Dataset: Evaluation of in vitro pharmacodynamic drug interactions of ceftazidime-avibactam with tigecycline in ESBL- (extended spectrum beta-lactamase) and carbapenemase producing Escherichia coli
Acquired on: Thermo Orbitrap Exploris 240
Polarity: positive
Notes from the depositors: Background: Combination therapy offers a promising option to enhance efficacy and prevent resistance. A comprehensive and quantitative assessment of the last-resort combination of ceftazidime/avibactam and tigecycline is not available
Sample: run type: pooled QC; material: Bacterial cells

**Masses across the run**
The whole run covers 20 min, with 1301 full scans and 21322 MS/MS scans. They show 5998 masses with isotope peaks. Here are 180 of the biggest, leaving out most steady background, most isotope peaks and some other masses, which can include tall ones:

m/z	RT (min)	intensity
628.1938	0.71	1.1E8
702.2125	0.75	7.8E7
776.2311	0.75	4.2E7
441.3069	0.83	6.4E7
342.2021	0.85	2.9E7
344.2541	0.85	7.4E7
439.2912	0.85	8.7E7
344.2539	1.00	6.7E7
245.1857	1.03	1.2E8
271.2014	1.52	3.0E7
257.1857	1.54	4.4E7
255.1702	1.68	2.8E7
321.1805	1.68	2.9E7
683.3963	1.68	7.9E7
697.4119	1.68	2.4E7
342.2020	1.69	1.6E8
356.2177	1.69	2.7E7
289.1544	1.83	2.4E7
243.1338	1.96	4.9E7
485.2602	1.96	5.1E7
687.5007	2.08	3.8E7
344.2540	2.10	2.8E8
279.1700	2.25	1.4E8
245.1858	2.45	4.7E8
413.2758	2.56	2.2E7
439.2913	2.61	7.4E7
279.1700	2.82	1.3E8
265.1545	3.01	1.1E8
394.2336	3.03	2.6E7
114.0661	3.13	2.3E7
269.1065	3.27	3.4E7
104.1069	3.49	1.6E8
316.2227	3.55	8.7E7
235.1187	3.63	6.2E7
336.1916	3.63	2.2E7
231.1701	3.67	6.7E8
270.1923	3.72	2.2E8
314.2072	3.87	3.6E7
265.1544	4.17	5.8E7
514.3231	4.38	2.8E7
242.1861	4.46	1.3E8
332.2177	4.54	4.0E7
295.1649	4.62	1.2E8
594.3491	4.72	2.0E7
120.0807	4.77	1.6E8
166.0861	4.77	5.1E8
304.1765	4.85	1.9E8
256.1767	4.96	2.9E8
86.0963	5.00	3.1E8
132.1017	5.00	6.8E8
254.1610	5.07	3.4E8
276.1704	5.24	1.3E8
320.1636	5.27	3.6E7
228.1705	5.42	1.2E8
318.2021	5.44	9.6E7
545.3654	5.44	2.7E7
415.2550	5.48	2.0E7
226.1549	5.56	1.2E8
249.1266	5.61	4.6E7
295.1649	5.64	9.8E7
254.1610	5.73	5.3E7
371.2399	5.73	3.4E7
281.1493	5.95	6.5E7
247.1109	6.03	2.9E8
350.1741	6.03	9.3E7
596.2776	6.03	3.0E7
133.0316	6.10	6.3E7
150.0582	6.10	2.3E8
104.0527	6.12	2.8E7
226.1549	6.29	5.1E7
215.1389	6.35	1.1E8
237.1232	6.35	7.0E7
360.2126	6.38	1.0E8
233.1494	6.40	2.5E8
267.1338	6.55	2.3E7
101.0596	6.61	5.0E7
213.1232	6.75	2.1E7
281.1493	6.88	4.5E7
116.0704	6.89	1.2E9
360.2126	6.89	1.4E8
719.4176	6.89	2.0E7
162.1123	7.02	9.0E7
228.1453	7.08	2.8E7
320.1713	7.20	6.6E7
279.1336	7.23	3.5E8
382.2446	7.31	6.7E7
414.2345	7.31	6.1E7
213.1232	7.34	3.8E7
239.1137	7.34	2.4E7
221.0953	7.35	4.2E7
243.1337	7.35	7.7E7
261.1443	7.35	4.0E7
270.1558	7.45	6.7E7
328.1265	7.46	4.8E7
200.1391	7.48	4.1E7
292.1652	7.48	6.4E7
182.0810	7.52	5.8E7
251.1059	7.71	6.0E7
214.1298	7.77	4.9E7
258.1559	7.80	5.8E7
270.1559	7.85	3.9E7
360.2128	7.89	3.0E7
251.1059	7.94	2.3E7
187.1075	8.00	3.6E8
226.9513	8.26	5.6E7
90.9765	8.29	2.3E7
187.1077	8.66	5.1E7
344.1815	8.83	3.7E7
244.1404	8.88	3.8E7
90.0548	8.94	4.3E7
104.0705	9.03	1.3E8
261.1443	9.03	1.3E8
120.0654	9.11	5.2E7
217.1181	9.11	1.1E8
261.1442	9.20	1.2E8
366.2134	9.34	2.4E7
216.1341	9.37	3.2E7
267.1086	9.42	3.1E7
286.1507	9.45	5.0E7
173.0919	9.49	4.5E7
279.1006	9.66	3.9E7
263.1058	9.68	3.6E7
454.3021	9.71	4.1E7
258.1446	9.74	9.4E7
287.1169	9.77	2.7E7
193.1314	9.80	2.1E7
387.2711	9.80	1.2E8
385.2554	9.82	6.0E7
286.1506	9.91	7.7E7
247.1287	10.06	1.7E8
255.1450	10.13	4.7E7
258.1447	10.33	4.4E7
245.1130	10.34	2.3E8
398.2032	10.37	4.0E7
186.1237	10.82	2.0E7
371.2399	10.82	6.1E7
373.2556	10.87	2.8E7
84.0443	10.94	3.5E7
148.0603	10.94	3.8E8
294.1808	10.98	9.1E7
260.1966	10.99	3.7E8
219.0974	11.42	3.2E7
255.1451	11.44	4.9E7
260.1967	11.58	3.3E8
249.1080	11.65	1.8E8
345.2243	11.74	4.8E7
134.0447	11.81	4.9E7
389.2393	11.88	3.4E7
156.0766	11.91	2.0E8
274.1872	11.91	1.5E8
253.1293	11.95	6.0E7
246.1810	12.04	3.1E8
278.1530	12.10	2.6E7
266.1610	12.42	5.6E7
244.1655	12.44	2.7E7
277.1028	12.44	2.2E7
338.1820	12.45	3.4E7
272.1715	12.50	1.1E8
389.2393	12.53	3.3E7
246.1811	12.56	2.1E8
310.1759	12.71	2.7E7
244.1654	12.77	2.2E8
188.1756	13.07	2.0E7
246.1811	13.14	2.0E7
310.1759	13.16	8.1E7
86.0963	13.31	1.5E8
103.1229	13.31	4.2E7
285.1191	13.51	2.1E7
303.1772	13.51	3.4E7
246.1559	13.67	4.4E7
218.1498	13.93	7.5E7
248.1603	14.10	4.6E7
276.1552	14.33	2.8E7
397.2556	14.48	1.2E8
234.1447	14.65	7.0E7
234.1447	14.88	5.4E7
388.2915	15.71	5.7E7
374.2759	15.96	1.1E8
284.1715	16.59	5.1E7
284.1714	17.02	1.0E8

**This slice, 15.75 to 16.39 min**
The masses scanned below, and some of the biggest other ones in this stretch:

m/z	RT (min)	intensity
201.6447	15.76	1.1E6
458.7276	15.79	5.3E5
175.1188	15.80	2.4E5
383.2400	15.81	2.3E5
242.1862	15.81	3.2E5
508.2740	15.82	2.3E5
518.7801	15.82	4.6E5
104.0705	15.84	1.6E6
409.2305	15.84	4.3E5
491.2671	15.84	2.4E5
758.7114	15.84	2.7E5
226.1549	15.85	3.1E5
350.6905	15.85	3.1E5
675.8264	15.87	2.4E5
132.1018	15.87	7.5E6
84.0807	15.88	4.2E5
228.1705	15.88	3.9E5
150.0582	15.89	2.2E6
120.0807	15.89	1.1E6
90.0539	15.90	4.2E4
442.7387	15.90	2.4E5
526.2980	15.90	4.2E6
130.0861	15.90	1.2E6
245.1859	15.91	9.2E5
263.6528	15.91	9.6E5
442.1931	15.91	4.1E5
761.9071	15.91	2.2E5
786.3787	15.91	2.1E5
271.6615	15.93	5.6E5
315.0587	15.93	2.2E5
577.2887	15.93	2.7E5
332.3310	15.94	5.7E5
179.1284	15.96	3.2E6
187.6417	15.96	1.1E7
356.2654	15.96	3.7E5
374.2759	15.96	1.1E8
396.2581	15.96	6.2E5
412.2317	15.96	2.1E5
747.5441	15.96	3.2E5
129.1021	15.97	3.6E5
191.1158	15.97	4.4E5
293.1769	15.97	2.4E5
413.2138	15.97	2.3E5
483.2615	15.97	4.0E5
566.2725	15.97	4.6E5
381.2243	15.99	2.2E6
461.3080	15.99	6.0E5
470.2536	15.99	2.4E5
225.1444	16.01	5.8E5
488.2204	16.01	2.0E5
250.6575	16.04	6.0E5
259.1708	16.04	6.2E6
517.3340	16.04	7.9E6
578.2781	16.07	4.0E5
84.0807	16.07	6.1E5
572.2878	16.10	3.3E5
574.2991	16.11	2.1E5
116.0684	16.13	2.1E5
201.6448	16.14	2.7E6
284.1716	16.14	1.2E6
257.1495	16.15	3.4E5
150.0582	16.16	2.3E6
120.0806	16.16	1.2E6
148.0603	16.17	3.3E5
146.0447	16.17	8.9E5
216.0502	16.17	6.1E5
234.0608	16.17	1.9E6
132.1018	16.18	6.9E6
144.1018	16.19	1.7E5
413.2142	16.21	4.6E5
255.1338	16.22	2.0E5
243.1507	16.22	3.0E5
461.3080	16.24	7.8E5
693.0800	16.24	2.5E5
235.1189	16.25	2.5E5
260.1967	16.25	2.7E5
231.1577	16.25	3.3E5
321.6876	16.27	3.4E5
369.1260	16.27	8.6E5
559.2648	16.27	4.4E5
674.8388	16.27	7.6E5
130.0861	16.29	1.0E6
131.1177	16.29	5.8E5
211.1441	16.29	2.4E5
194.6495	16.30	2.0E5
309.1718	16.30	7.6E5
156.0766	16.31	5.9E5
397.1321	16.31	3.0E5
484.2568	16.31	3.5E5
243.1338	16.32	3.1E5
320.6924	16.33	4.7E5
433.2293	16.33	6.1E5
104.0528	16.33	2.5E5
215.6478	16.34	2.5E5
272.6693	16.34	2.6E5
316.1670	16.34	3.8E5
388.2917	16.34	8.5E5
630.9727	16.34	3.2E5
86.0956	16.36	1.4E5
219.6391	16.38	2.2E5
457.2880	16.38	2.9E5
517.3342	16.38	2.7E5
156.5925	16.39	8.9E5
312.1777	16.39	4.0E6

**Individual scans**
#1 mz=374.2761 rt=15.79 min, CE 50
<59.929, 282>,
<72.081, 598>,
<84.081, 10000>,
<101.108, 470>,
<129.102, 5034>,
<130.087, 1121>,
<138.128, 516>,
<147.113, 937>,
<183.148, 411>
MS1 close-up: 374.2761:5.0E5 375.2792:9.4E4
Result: Tentatively lysylvalyllysine, CC(C)C(NC(=O)C(N)CCCCN)C(=O)NC(CCCCN)C(=O)O or a related isomer (C17H35N5O4, [M+H]+). (p = 0.52). Likely class: Polypeptides.
Fragment ions:
- 183.148 = C10H19N2O+
- 147.113 = C6H15N2O2+
- 138.128 = C9H16N+
- 130.087 = C6H12NO2+
- 129.102 = C6H13N2O+
- 101.108 = C5H13N2+
- 84.081 = C5H10N+
- 72.081 = C4H10N+

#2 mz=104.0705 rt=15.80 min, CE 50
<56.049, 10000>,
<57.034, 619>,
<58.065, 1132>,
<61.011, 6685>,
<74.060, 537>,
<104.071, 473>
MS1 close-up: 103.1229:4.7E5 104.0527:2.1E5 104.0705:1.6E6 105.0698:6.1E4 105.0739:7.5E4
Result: C4H10NO2+; most likely C4H9NO2 as [M+H]+. No structure assigned. (p = 0.86).
Possible structures for C4H9NO2 [M+H]+ (probability):
- (3-aminooxetan-3-yl)methanol, NC1(CO)COC1: 0.11
- not listed: 0.89
Fragment ions:
- 104.071 = precursor
- 74.060 = C3H8NO+ (loss of CH2O)
- 58.065 = C3H8N+ (loss of CH2O2)
- 57.034 = C3H5O+ (loss of CH5NO)
- 56.049 = C3H6N+ (loss of CH4O2)

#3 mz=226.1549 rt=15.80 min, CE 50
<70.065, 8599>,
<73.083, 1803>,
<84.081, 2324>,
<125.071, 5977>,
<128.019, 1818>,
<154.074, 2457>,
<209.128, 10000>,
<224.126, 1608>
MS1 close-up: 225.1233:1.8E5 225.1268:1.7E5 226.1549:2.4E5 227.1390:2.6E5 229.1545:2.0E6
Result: C11H20N3O2+; most likely C11H19N3O2 as [M+H]+. No structure assigned. (p = 0.80). Likely class: Carboxylic acids and derivatives.
Fragment ions:
- 209.128 = C11H17N2O2+ (loss of NH3)
- 154.074 = C7H10N2O2+•
- 125.071 = C6H9N2O+
- 84.081 = C5H10N+
- 70.065 = C4H8N+

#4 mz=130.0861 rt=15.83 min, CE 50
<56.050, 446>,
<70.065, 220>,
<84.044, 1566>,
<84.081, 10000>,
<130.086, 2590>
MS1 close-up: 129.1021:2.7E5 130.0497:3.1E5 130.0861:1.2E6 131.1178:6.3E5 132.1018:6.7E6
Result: [M+H]+ of C6H11NO2; best candidate, uncertain: Pipecolic acid, O=C(O)C1CCCCN1. (p = 0.70). Likely class: Carboxylic acids and derivatives.
Possible structures for C6H11NO2 [M+H]+ (probability):
- Pipecolic acid, O=C(O)C1CCCCN1: 0.70
- not listed: 0.30
Fragment ions:
- 130.086 = precursor
- 84.081 = C5H10N+ (loss of CH2O2)
- 84.044 = C4H6NO+ (loss of C2H6O)
- 56.050 = C3H6N+ (loss of C3H6O2)

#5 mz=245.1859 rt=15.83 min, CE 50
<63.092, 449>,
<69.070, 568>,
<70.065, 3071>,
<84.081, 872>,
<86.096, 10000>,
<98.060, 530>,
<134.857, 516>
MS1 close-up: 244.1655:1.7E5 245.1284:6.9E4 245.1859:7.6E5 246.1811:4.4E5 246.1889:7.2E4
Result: Tentatively H-Leu-Ile-OH, CCC(C)C(NC(=O)C(N)CC(C)C)C(=O)O or a related isomer (C12H24N2O3, [M+H]+). (p = 0.57). Likely class: Carboxylic acids and derivatives.
Fragment ions:
- 98.060 = C5H8NO+
- 86.096 = C5H12N+
- 84.081 = C5H10N+
- 70.065 = C4H8N+
- 69.070 = C5H9+

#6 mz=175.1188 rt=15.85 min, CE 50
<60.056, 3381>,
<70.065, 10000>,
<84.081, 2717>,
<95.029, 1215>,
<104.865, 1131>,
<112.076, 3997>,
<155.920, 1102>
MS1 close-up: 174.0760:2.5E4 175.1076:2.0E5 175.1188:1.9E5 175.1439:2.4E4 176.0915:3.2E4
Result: Likely Arginine, NC(N)=NCCCC(N)C(=O)O (C6H14N4O2, [M+H]+). (p = 0.73) Likely class: Carboxylic acids and derivatives. The spectrum may be mixed.
Possible structures for C6H14N4O2 [M+H]+ (probability):
- Arginine, NC(N)=NCCCC(N)C(=O)O: 0.73
- not listed: 0.27
Fragment ions:
- 84.081 = C5H10N+ (loss of CH5N3O2)
- 70.065 = C4H8N+

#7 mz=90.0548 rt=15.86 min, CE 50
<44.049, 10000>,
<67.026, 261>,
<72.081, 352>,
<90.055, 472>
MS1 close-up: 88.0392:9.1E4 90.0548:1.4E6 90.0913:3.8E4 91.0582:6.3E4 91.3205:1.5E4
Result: [M+H]+ of C3H7NO2; best candidate, uncertain: Alanine, CC(N)C(=O)O. (p = 0.51). Likely class: Carboxylic acids and derivatives.
Possible structures for C3H7NO2 [M+H]+ (probability):
- Alanine, CC(N)C(=O)O: 0.51
- Sarcosine, CNCC(=O)O: 0.13
- not listed: 0.36
Fragment ions:
- 90.055 = precursor
- 44.049 = C2H6N+ (loss of CH2O2)

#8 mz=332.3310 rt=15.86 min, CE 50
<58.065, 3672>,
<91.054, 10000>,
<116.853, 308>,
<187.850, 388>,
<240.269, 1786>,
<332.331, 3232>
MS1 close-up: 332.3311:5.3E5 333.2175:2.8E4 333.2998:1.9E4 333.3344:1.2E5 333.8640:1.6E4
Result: The ion is C23H42N+. (p = 1.00). Likely class: Benzene and substituted derivatives.
Fragment ions:
- 332.331 = precursor
- 240.269 = C16H34N+ (loss of C7H8)
- 91.054 = C7H7+
- 58.065 = C3H8N+

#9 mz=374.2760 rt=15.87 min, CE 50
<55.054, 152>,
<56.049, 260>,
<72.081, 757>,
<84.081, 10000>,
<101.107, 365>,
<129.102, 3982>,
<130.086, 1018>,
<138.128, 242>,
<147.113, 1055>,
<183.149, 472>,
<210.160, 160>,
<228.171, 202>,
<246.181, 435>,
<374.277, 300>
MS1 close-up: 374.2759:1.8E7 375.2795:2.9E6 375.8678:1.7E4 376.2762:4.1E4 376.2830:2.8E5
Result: Tentatively lysylvalyllysine, CC(C)C(NC(=O)C(N)CCCCN)C(=O)NC(CCCCN)C(=O)O or a related isomer (C17H35N5O4, [M+H]+). (p = 0.52). Likely class: Polypeptides.
Fragment ions:
- 374.277 = precursor
- 246.181 = C11H24N3O3+
- 183.149 = C10H19N2O+
- 147.113 = C6H15N2O2+
- 130.086 = C6H12NO2+
- 129.102 = C6H13N2O+
- 84.081 = C5H10N+
- 72.081 = C4H10N+

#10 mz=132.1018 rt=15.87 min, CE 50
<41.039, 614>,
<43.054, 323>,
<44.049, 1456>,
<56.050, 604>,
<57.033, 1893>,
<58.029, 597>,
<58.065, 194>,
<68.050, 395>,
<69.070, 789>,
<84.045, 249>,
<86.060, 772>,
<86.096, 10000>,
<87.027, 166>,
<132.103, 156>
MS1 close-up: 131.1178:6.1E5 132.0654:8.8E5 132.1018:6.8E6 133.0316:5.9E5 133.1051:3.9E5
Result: C6H13NO2, [M+H]+: Leucine or an isomer (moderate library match). CC(C)CC(N)C(=O)O Ambiguous: Norleucine (CCCCC(N)C(=O)O) fits too. Compound class: Organic acids and derivatives / Carboxylic acids and derivatives.
Fragment ions:
- 132.103 = precursor
- 86.096 = C5H12N+ (loss of CH2O2)
- 69.070 = C5H9+ (loss of CH5NO2)
- 44.049 = C2H6N+ (loss of C4H8O2)
- 43.054 = C3H7+ (loss of C3H7NO2)
- 41.039 = C3H5+ (loss of C3H9NO2)

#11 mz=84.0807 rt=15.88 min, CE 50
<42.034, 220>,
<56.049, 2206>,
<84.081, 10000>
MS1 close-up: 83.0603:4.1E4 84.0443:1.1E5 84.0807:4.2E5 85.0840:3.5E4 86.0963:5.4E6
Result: The ion is C5H10N+. May be an in-source fragment. (p = 1.00).
Fragment ions:
- 84.081 = precursor
- 56.049 = C3H6N+ (loss of C2H4)
- 42.034 = C2H4N+ (loss of C3H6)

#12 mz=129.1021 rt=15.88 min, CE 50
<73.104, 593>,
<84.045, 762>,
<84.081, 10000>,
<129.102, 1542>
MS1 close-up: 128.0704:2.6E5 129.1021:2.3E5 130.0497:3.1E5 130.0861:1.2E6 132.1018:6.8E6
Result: The ion is C6H13N2O+. (p = 1.00). Likely class: Carboxylic acids and derivatives. May be an in-source fragment.
Fragment ions:
- 129.102 = precursor
- 84.081 = C5H10N+ (loss of CH3NO)
- 84.045 = C4H6NO+ (loss of C2H7N)

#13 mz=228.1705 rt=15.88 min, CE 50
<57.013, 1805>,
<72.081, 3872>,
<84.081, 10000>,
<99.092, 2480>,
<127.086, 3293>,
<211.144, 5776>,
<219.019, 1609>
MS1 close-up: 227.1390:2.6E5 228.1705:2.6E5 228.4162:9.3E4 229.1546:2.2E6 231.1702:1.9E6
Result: The ion is C11H22N3O2+. (p = 0.97).
Fragment ions:
- 211.144 = C11H19N2O2+ (loss of NH3)
- 127.086 = C6H11N2O+
- 99.092 = C5H11N2+
- 84.081 = C5H10N+
- 72.081 = C4H10N+

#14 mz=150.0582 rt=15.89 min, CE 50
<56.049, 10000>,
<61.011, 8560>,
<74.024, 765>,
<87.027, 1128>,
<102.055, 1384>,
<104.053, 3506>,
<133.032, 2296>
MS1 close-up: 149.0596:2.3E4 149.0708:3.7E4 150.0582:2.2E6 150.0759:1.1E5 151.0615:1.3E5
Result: C5H11NO2S, seen as [M+H]+. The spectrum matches Methionine, CSCCC(N)C(=O)O (MSI level 2). Class: Carboxylic acids and derivatives.
Fragment ions:
- 133.032 = C5H9O2S+ (loss of NH3)
- 104.053 = C4H10NS+ (loss of CH2O2)
- 102.055 = C4H8NO2+ (loss of CH4S)
- 87.027 = C4H7S+ (loss of CH5NO2)
- 74.024 = C2H4NO2+ (loss of C3H8S)
- 61.011 = C2H5S+ (loss of C3H7NO2)
- 56.049 = C3H6N+ (loss of C2H6O2S)

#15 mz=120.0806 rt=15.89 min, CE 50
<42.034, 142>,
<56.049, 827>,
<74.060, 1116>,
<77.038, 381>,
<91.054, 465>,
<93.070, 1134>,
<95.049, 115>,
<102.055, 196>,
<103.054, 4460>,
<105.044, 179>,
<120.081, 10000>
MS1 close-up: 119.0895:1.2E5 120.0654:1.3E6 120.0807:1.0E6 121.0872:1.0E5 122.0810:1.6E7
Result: The ion is C8H10N+. May be an in-source fragment. (p = 1.00).
Fragment ions:
- 120.081 = precursor
- 103.054 = C8H7+ (loss of NH3)
- 93.070 = C7H9+ (loss of HCN)
- 91.054 = C7H7+ (loss of CH3N)
- 77.038 = C6H5+ (loss of C2H5N)
- 56.049 = C3H6N+ (loss of C5H4)

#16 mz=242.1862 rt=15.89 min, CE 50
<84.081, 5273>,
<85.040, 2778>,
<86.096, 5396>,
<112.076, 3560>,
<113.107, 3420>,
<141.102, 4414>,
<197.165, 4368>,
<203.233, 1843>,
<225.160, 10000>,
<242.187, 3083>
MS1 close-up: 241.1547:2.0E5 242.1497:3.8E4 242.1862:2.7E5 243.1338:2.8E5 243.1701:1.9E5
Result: C12H24N3O2+; most likely C12H23N3O2 as [M+H]+. No structure assigned. (p = 0.74).
Possible structures for C12H23N3O2 [M+H]+ (probability):
- 3-(4-aminobutyl)-6-(2-methylpropyl)piperazine-2,5-dione, CC(C)CC1NC(=O)C(CCCCN)NC1=O: 0.34
- 3-(4-aminobutyl)-6-[(2S)-butan-2-yl]piperazine-2,5-dione, CCC(C)C1NC(=O)C(CCCCN)NC1=O (in silico): 0.12
- not listed: 0.54
Fragment ions:
- 242.187 = precursor
- 225.160 = C12H21N2O2+ (loss of NH3)
- 197.165 = C11H21N2O+ (loss of CH3NO)
- 141.102 = C7H13N2O+
- 113.107 = C6H13N2+
- 112.076 = C6H10NO+
- 86.096 = C5H12N+
- 85.040 = C3H5N2O+
- 84.081 = C5H10N+

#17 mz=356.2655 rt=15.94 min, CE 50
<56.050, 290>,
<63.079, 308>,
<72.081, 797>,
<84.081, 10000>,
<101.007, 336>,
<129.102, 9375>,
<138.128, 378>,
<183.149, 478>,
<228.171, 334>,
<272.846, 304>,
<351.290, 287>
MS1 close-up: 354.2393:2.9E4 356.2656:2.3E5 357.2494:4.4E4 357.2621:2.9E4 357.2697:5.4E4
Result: The ion is C17H34N5O3+. Another ion of the same compound would help confirm this. (p = 0.93).
Fragment ions:
- 183.149 = C10H19N2O+
- 129.102 = C6H13N2O+
- 84.081 = C5H10N+
- 72.081 = C4H10N+

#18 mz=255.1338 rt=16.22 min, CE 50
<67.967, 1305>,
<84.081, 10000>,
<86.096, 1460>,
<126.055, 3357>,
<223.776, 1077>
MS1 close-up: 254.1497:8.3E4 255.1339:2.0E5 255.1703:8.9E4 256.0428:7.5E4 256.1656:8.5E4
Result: The ion is C12H19N2O4+. (p = 0.93). Likely class: Carboxylic acids and derivatives.
Possible structures for C12H18N2O4 [M+H]+ (probability):
- Pyridosine, Cc1cc(=O)c(O)cn1CCCCC(N)C(=O)O: 0.26
- Furosine, NC(CCCCNCC(=O)c1ccco1)C(=O)O: 0.03
- Cc1c(O)c(=O)ccn1CCCCC(N)C(=O)O: 0.03
- not listed: 0.68
Fragment ions:
- 126.055 = C6H8NO2+
- 86.096 = C5H12N+
- 84.081 = C5H10N+

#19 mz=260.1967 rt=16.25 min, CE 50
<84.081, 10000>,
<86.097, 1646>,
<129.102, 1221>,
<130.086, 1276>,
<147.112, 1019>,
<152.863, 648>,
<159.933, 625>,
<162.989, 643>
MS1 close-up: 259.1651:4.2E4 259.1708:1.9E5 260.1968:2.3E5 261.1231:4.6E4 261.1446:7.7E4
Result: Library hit: H-Lys-Leu-OH; C12H25N3O3; [M+H]+; CC(C)CC(NC(=O)C(N)CCCCN)C(=O)O. Alternative with the same formula: Lysyl-Isoleucine (CCC(C)C(NC(=O)C(N)CCCCN)C(=O)O). (Organic acids and derivatives / Carboxylic acids and derivatives).
Fragment ions:
- 147.112 = C6H15N2O2+
- 130.086 = C6H12NO2+
- 129.102 = C6H13N2O+
- 86.097 = C5H12N+
- 84.081 = C5H10N+

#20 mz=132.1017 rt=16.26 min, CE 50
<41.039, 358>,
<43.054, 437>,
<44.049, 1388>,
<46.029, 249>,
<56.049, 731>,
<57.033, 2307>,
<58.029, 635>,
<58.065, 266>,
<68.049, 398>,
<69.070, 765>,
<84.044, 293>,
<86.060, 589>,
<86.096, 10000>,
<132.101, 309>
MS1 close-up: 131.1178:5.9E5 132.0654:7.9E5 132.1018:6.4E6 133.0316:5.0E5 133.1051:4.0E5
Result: Tentative: Leucine (C6H13NO2, [M+H]+), CC(C)CC(N)C(=O)O, or a close isomer. Alternative with the same formula: Norleucine (CCCCC(N)C(=O)O). Compound class: Organic acids and derivatives > Carboxylic acids and derivatives.
Fragment ions:
- 132.101 = precursor
- 86.096 = C5H12N+ (loss of CH2O2)
- 69.070 = C5H9+ (loss of CH5NO2)
- 44.049 = C2H6N+ (loss of C4H8O2)
- 43.054 = C3H7+ (loss of C3H7NO2)
- 41.039 = C3H5+ (loss of C3H9NO2)

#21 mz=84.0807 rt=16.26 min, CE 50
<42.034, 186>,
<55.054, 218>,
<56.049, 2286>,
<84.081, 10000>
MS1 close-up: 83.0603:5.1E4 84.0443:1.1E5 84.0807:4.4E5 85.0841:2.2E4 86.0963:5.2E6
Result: The ion is C5H10N+. May be an in-source fragment. (p = 1.00).
Fragment ions:
- 84.081 = precursor
- 56.049 = C3H6N+ (loss of C2H4)
- 55.054 = C4H7+ (loss of CH3N)
- 42.034 = C2H4N+ (loss of C3H6)

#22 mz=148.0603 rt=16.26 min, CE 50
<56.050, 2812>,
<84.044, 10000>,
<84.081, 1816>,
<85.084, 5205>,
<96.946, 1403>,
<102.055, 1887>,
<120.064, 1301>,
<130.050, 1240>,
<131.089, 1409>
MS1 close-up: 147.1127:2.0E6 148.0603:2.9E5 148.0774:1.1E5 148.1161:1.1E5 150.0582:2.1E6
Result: The ion is C5H10NO4+. (p = 1.00). Likely class: Carboxylic acids and derivatives. May be an in-source fragment.
Fragment ions:
- 130.050 = C5H8NO3+ (loss of H2O)
- 102.055 = C4H8NO2+ (loss of CH2O2)
- 84.044 = C4H6NO+ (loss of CH2O2 + H2O)
- 56.050 = C3H6N+ (loss of C2H4O4)

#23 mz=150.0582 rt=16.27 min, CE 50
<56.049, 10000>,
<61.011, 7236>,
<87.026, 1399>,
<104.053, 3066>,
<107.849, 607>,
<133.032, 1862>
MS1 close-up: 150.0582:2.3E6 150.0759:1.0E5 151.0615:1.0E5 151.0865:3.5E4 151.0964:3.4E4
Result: C5H11NO2S, seen as [M+H]+. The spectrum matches Methionine, CSCCC(N)C(=O)O (MSI level 2). Compound class: Organic acids and derivatives > Carboxylic acids and derivatives.
Fragment ions:
- 133.032 = C5H9O2S+ (loss of NH3)
- 104.053 = C4H10NS+ (loss of CH2O2)
- 87.026 = C4H7S+ (loss of CH5NO2)
- 61.011 = C2H5S+ (loss of C3H7NO2)
- 56.049 = C3H6N+ (loss of C2H6O2S)

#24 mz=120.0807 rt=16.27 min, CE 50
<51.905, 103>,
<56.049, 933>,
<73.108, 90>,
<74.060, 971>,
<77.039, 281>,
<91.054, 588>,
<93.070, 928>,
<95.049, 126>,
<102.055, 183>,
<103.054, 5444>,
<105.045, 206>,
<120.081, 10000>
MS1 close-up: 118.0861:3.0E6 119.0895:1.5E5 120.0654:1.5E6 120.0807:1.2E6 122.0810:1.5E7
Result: The ion is C8H10N+. May be an in-source fragment. (p = 1.00).
Fragment ions:
- 120.081 = precursor
- 103.054 = C8H7+ (loss of NH3)
- 93.070 = C7H9+ (loss of HCN)
- 91.054 = C7H7+ (loss of CH3N)
- 77.039 = C6H5+ (loss of C2H5N)
- 56.049 = C3H6N+ (loss of C5H4)

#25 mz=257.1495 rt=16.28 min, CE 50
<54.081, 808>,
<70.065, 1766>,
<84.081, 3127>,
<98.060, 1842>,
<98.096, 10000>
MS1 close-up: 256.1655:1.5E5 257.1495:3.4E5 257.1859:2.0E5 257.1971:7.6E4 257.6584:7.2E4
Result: C12H21N2O4+; most likely C12H20N2O4 as [M+H]+. No structure assigned. (p = 0.74). Likely class: Carboxylic acids and derivatives.
Possible structures for C12H20N2O4 [M+H]+ (probability):
- CCC(C)C(NC(=O)CN1CCCC1=O)C(=O)O: 0.10
- CC(C)CC(NC(=O)C1CCCN1C=O)C(=O)O (in silico): 0.06
- CCC(C)C(NC(=O)C1CCCN1C=O)C(=O)O (in silico): 0.05
- CC(C)CC(NC(=O)CN1CCCC1=O)C(=O)O: 0.03
- not listed: 0.76
Fragment ions:
- 98.096 = C6H12N+
- 98.060 = C5H8NO+
- 84.081 = C5H10N+
- 70.065 = C4H8N+

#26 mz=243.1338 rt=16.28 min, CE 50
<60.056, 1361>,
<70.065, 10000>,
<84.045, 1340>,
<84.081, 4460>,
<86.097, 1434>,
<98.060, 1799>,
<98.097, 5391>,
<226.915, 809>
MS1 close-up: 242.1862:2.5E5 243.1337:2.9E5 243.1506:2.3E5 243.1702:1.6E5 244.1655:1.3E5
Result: C11H19N2O4+; most likely C11H18N2O4 as [M+H]+. No structure assigned. (p = 0.94). Likely class: Carboxylic acids and derivatives.
Fragment ions:
- 98.097 = C6H12N+
- 98.060 = C5H8NO+
- 86.097 = C5H12N+
- 84.081 = C5H10N+
- 84.045 = C4H6NO+
- 70.065 = C4H8N+

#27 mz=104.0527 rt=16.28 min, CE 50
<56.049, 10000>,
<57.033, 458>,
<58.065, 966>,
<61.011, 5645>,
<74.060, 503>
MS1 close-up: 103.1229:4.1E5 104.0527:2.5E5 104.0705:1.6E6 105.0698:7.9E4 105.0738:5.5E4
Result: The ion is C4H10NS+. May be an in-source fragment. (p = 1.00).
Fragment ions:
- 61.011 = C2H5S+ (loss of C2H5N)
- 58.065 = C3H8N+ (loss of CH2S)
- 56.049 = C3H6N+ (loss of CH4S)

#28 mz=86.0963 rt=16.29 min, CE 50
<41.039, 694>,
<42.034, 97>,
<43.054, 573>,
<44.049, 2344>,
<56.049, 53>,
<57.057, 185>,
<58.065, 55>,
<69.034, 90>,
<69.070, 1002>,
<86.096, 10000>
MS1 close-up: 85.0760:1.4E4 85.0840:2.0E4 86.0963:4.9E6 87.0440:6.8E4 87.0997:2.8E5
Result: The ion is C5H12N+. (p = 1.00).
Fragment ions:
- 86.096 = precursor
- 69.070 = C5H9+ (loss of NH3)
- 44.049 = C2H6N+ (loss of C3H6)
- 43.054 = C3H7+ (loss of C2H5N)
- 42.034 = C2H4N+ (loss of C3H8)
- 41.039 = C3H5+ (loss of C2H7N)

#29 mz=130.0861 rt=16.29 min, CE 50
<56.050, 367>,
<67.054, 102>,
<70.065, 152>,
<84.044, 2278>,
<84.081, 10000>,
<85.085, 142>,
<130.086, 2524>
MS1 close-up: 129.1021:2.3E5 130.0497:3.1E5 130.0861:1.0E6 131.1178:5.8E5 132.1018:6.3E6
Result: The ion is C6H12NO2+. (p = 1.00). Likely class: Carboxylic acids and derivatives.
Fragment ions:
- 130.086 = precursor
- 84.081 = C5H10N+ (loss of CH2O2)
- 84.044 = C4H6NO+ (loss of C2H6O)

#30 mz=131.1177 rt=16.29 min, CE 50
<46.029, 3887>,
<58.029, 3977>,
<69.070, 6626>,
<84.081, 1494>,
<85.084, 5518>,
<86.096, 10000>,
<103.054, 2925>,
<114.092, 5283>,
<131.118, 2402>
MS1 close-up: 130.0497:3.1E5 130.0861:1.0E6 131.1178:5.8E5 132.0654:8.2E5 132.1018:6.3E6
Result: C6H15N2O+; most likely C6H14N2O as [M+H]+. No structure assigned. (p = 0.96). Likely class: Carboxylic acids and derivatives.
Possible structures for C6H14N2O [M+H]+ (probability):
- N-(5-aminopentyl)formamide, NCCCCCNC=O: 0.45
- not listed: 0.55
Fragment ions:
- 131.118 = precursor
- 114.092 = C6H12NO+ (loss of NH3)
- 86.096 = C5H12N+ (loss of CH3NO)
- 84.081 = C5H10N+ (loss of CH5NO)
- 69.070 = C5H9+ (loss of CH6N2O)
- 58.029 = C2H4NO+ (loss of C4H11N)
- 46.029 = CH4NO+ (loss of C5H11N)

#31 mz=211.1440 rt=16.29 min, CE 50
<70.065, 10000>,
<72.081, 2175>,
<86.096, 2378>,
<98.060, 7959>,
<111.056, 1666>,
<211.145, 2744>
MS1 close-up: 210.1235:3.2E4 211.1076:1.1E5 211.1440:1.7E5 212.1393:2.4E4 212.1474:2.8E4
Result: The ion is C11H19N2O2+. (p = 1.00). Likely class: Carboxylic acids and derivatives.
Fragment ions:
- 211.145 = precursor
- 111.056 = C5H7N2O+
- 98.060 = C5H8NO+
- 86.096 = C5H12N+
- 72.081 = C4H10N+
- 70.065 = C4H8N+

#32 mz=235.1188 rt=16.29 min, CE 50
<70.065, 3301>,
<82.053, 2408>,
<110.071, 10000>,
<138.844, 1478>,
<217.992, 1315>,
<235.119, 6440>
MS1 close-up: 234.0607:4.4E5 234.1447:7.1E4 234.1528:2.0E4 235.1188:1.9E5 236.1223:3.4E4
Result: Cyclo(his-pro), O=C1C(Cc2cnc[nH]2)N=C(O)C2CCCN12; C11H14N4O2, [M+H]+. No standard was run. (p = 0.96). Likely class: Carboxylic acids and derivatives.
Possible structures for C11H14N4O2 [M+H]+ (probability):
- Cyclo(his-pro), O=C1C(Cc2cnc[nH]2)N=C(O)C2CCCN12: 0.96
- not listed: 0.04
Fragment ions:
- 235.119 = precursor
- 110.071 = C5H8N3+ histidine immonium
- 70.065 = C4H8N+ pyrrolinium (proline/pyrrolidine immonium)

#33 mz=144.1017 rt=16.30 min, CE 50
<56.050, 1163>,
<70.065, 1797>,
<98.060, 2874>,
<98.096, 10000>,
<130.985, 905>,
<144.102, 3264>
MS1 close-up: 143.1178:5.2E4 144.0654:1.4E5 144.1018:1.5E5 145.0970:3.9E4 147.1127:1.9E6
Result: The ion is C7H14NO2+. (p = 1.00). Likely class: Carboxylic acids and derivatives.
Fragment ions:
- 144.102 = precursor
- 98.096 = C6H12N+ (loss of CH2O2)
- 98.060 = C5H8NO+ (loss of C2H6O)
- 70.065 = C4H8N+ (loss of C3H6O2)
- 56.050 = C3H6N+ (loss of C4H8O2)

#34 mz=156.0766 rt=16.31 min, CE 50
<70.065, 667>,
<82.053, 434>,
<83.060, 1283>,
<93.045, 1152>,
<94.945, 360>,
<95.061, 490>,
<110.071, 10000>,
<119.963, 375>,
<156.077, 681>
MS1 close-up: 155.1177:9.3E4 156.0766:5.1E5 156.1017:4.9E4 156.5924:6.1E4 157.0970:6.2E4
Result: Neutral formula C6H9N3O2 ([M+H]+); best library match histidine, SMILES NC(Cc1cnc[nH]1)C(=O)O. Compound class: Carboxylic acids and derivatives.
Fragment ions:
- 156.077 = precursor
- 110.071 = C5H8N3+ histidine immonium
- 95.061 = C5H7N2+ (loss of CH3NO2)
- 93.045 = C5H5N2+ (loss of CH5NO2)
- 83.060 = C4H7N2+ (*Cc1cnc[nH]1)

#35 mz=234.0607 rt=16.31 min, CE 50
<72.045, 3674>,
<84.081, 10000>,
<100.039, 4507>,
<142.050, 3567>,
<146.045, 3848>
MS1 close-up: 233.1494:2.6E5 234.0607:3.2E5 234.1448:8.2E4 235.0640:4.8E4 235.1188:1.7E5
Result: C8H12NO7+; most likely C8H11NO7 as [M+H]+. No structure assigned. (p = 0.79). Likely class: Carboxylic acids and derivatives.
Fragment ions:
- 146.045 = C5H8NO4+ (loss of C3H4O3)
- 142.050 = C6H8NO3+ (loss of C2H4O4)
- 100.039 = C4H6NO2+
- 84.081 = C5H10N+
- 72.045 = C3H6NO+

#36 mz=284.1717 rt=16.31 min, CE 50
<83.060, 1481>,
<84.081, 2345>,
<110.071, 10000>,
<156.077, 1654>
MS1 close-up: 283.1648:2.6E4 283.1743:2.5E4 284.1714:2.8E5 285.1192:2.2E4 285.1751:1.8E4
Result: C12H22N5O3+; most likely C12H21N5O3 as [M+H]+. No structure assigned. (p = 1.00). Likely class: Carboxylic acids and derivatives.
Possible structures for C12H21N5O3 [M+H]+ (probability):
- Histidinyl-Lysine, NCCCCC(NC(=O)C(N)Cc1c[nH]cn1)C(=O)O: 0.15
- lysylhistidine, NCCCCC(N)C(=O)NC(Cc1cnc[nH]1)C(=O)O: 0.06
- not listed: 0.79
Fragment ions:
- 156.077 = C6H10N3O2+
- 110.071 = C5H8N3+
- 84.081 = C5H10N+
- 83.060 = C4H7N2+

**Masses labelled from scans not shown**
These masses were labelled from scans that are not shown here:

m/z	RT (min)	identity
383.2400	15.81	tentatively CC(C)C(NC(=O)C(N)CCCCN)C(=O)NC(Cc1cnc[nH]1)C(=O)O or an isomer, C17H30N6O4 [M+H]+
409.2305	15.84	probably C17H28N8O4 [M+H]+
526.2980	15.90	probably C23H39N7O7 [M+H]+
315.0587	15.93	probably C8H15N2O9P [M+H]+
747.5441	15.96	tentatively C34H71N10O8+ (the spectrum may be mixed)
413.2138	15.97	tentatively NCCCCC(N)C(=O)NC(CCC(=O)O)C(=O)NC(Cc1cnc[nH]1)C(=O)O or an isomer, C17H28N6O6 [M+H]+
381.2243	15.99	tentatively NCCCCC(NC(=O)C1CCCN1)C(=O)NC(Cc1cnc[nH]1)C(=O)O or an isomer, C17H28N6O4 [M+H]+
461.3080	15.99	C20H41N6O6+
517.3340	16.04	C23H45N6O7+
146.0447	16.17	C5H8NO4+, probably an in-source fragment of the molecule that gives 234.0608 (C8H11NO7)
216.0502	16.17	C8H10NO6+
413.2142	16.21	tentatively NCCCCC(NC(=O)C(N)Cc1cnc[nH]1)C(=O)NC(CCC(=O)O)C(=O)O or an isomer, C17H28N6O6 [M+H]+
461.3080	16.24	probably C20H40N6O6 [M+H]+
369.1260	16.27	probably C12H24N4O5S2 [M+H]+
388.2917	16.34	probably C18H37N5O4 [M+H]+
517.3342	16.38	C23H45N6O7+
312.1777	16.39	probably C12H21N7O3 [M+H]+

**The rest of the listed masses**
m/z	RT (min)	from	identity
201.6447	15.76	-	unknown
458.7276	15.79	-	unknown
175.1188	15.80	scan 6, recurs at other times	likely Arginine, C6H14N4O2 [M+H]+ (the spectrum may be mixed) (perhaps background, or a peak's tail)
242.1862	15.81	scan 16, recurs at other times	probably C12H23N3O2 [M+H]+ (perhaps background, or a peak's tail)
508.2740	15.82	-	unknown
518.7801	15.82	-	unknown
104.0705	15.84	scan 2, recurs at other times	probably C4H9NO2 [M+H]+ (perhaps background, or a peak's tail)
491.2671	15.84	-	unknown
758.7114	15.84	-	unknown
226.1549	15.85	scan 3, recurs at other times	probably C11H19N3O2 [M+H]+ (perhaps background, or a peak's tail)
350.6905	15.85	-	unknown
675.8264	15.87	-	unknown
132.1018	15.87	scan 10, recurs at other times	tentatively Leucine or an isomer, C6H13NO2 [M+H]+ (perhaps background, or a peak's tail)
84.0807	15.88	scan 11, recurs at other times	C5H10N+ (perhaps background, or a peak's tail)
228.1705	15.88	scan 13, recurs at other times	C11H22N3O2+ (perhaps background, or a peak's tail)
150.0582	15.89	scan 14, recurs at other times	putatively Methionine, C5H11NO2S [M+H]+ (perhaps background, or a peak's tail)
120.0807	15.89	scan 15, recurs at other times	C8H10N+ (perhaps background, or a peak's tail)
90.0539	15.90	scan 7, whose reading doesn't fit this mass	unknown
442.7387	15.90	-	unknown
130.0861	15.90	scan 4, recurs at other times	tentatively Pipecolic acid, C6H11NO2 [M+H]+ (perhaps background, or a peak's tail)
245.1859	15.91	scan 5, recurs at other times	tentatively H-Leu-Ile-OH or an isomer, C12H24N2O3 [M+H]+ (perhaps background, or a peak's tail)
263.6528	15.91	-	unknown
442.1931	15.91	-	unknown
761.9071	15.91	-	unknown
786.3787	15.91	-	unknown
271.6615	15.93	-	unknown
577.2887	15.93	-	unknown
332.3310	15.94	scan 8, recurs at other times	C23H42N+ (perhaps background, or a peak's tail)
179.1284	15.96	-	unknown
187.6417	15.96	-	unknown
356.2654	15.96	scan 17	probably C17H34N5O3+
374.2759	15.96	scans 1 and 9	tentatively lysylvalyllysine or an isomer, C17H35N5O4 [M+H]+
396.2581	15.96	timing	probably [M+Na]+ of the molecule that gives 374.2759 (tentatively lysylvalyllysine or an isomer)
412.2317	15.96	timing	probably [M+K]+ of the molecule that gives 374.2759 (tentatively lysylvalyllysine or an isomer)
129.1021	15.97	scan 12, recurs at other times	C6H13N2O+ (perhaps background, or a peak's tail)
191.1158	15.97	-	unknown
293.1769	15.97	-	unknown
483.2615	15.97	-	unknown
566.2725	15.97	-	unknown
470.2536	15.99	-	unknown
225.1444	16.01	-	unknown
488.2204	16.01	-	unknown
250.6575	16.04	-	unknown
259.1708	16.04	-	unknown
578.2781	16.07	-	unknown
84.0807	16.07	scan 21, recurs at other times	C5H10N+ (perhaps background, or a peak's tail)
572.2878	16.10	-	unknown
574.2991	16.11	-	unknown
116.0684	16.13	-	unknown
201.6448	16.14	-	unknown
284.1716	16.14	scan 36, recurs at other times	probably C12H21N5O3 [M+H]+ (perhaps background, or a peak's tail)
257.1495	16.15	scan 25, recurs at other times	probably C12H20N2O4 [M+H]+ (perhaps background, or a peak's tail)
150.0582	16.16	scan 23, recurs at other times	putatively Methionine, C5H11NO2S [M+H]+ (perhaps background, or a peak's tail)
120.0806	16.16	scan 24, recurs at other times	C8H10N+ (perhaps background, or a peak's tail)
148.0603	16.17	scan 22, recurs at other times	C5H10NO4+ (perhaps background, or a peak's tail)
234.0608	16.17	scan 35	probably C8H11NO7 [M+H]+
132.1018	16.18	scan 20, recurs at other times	tentatively Leucine or an isomer, C6H13NO2 [M+H]+ (perhaps background, or a peak's tail)
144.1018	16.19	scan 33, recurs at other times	C7H14NO2+ (perhaps background, or a peak's tail)
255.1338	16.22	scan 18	C12H19N2O4+
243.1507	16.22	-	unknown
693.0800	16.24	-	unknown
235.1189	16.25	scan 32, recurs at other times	Cyclo(his-pro), C11H14N4O2 [M+H]+ (perhaps background, or a peak's tail)
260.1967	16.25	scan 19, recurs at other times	putatively H-Lys-Leu-OH or an isomer, C12H25N3O3 [M+H]+ (perhaps background, or a peak's tail)
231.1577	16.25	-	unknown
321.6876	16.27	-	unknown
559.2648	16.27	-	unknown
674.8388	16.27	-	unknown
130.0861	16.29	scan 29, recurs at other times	C6H12NO2+ (perhaps background, or a peak's tail)
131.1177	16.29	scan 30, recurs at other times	probably C6H14N2O [M+H]+ (perhaps background, or a peak's tail)
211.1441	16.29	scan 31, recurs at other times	C11H19N2O2+ (perhaps background, or a peak's tail)
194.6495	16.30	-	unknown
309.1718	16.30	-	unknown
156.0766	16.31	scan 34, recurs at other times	putatively histidine, C6H9N3O2 [M+H]+ (perhaps background, or a peak's tail)
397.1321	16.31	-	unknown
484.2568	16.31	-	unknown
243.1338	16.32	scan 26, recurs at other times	probably C11H18N2O4 [M+H]+ (perhaps background, or a peak's tail)
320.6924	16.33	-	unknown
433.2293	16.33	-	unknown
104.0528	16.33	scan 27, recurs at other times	C4H10NS+ (perhaps background, or a peak's tail)
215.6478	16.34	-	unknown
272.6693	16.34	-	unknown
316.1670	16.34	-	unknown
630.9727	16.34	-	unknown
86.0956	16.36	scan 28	C5H12N+
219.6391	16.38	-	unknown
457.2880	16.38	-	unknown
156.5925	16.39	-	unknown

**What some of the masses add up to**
- At 15.96 min, 3 masses probably come from one molecule, tentatively lysylvalyllysine or an isomer (C17H35N5O4): 374.2759 [M+H]+, 396.2581 [M+Na]+ and 412.2317 [M+K]+.
- At 16.17 min, 2 masses probably come from one molecule, C8H11NO7: 234.0608 [M+H]+ and 146.0447 fragment.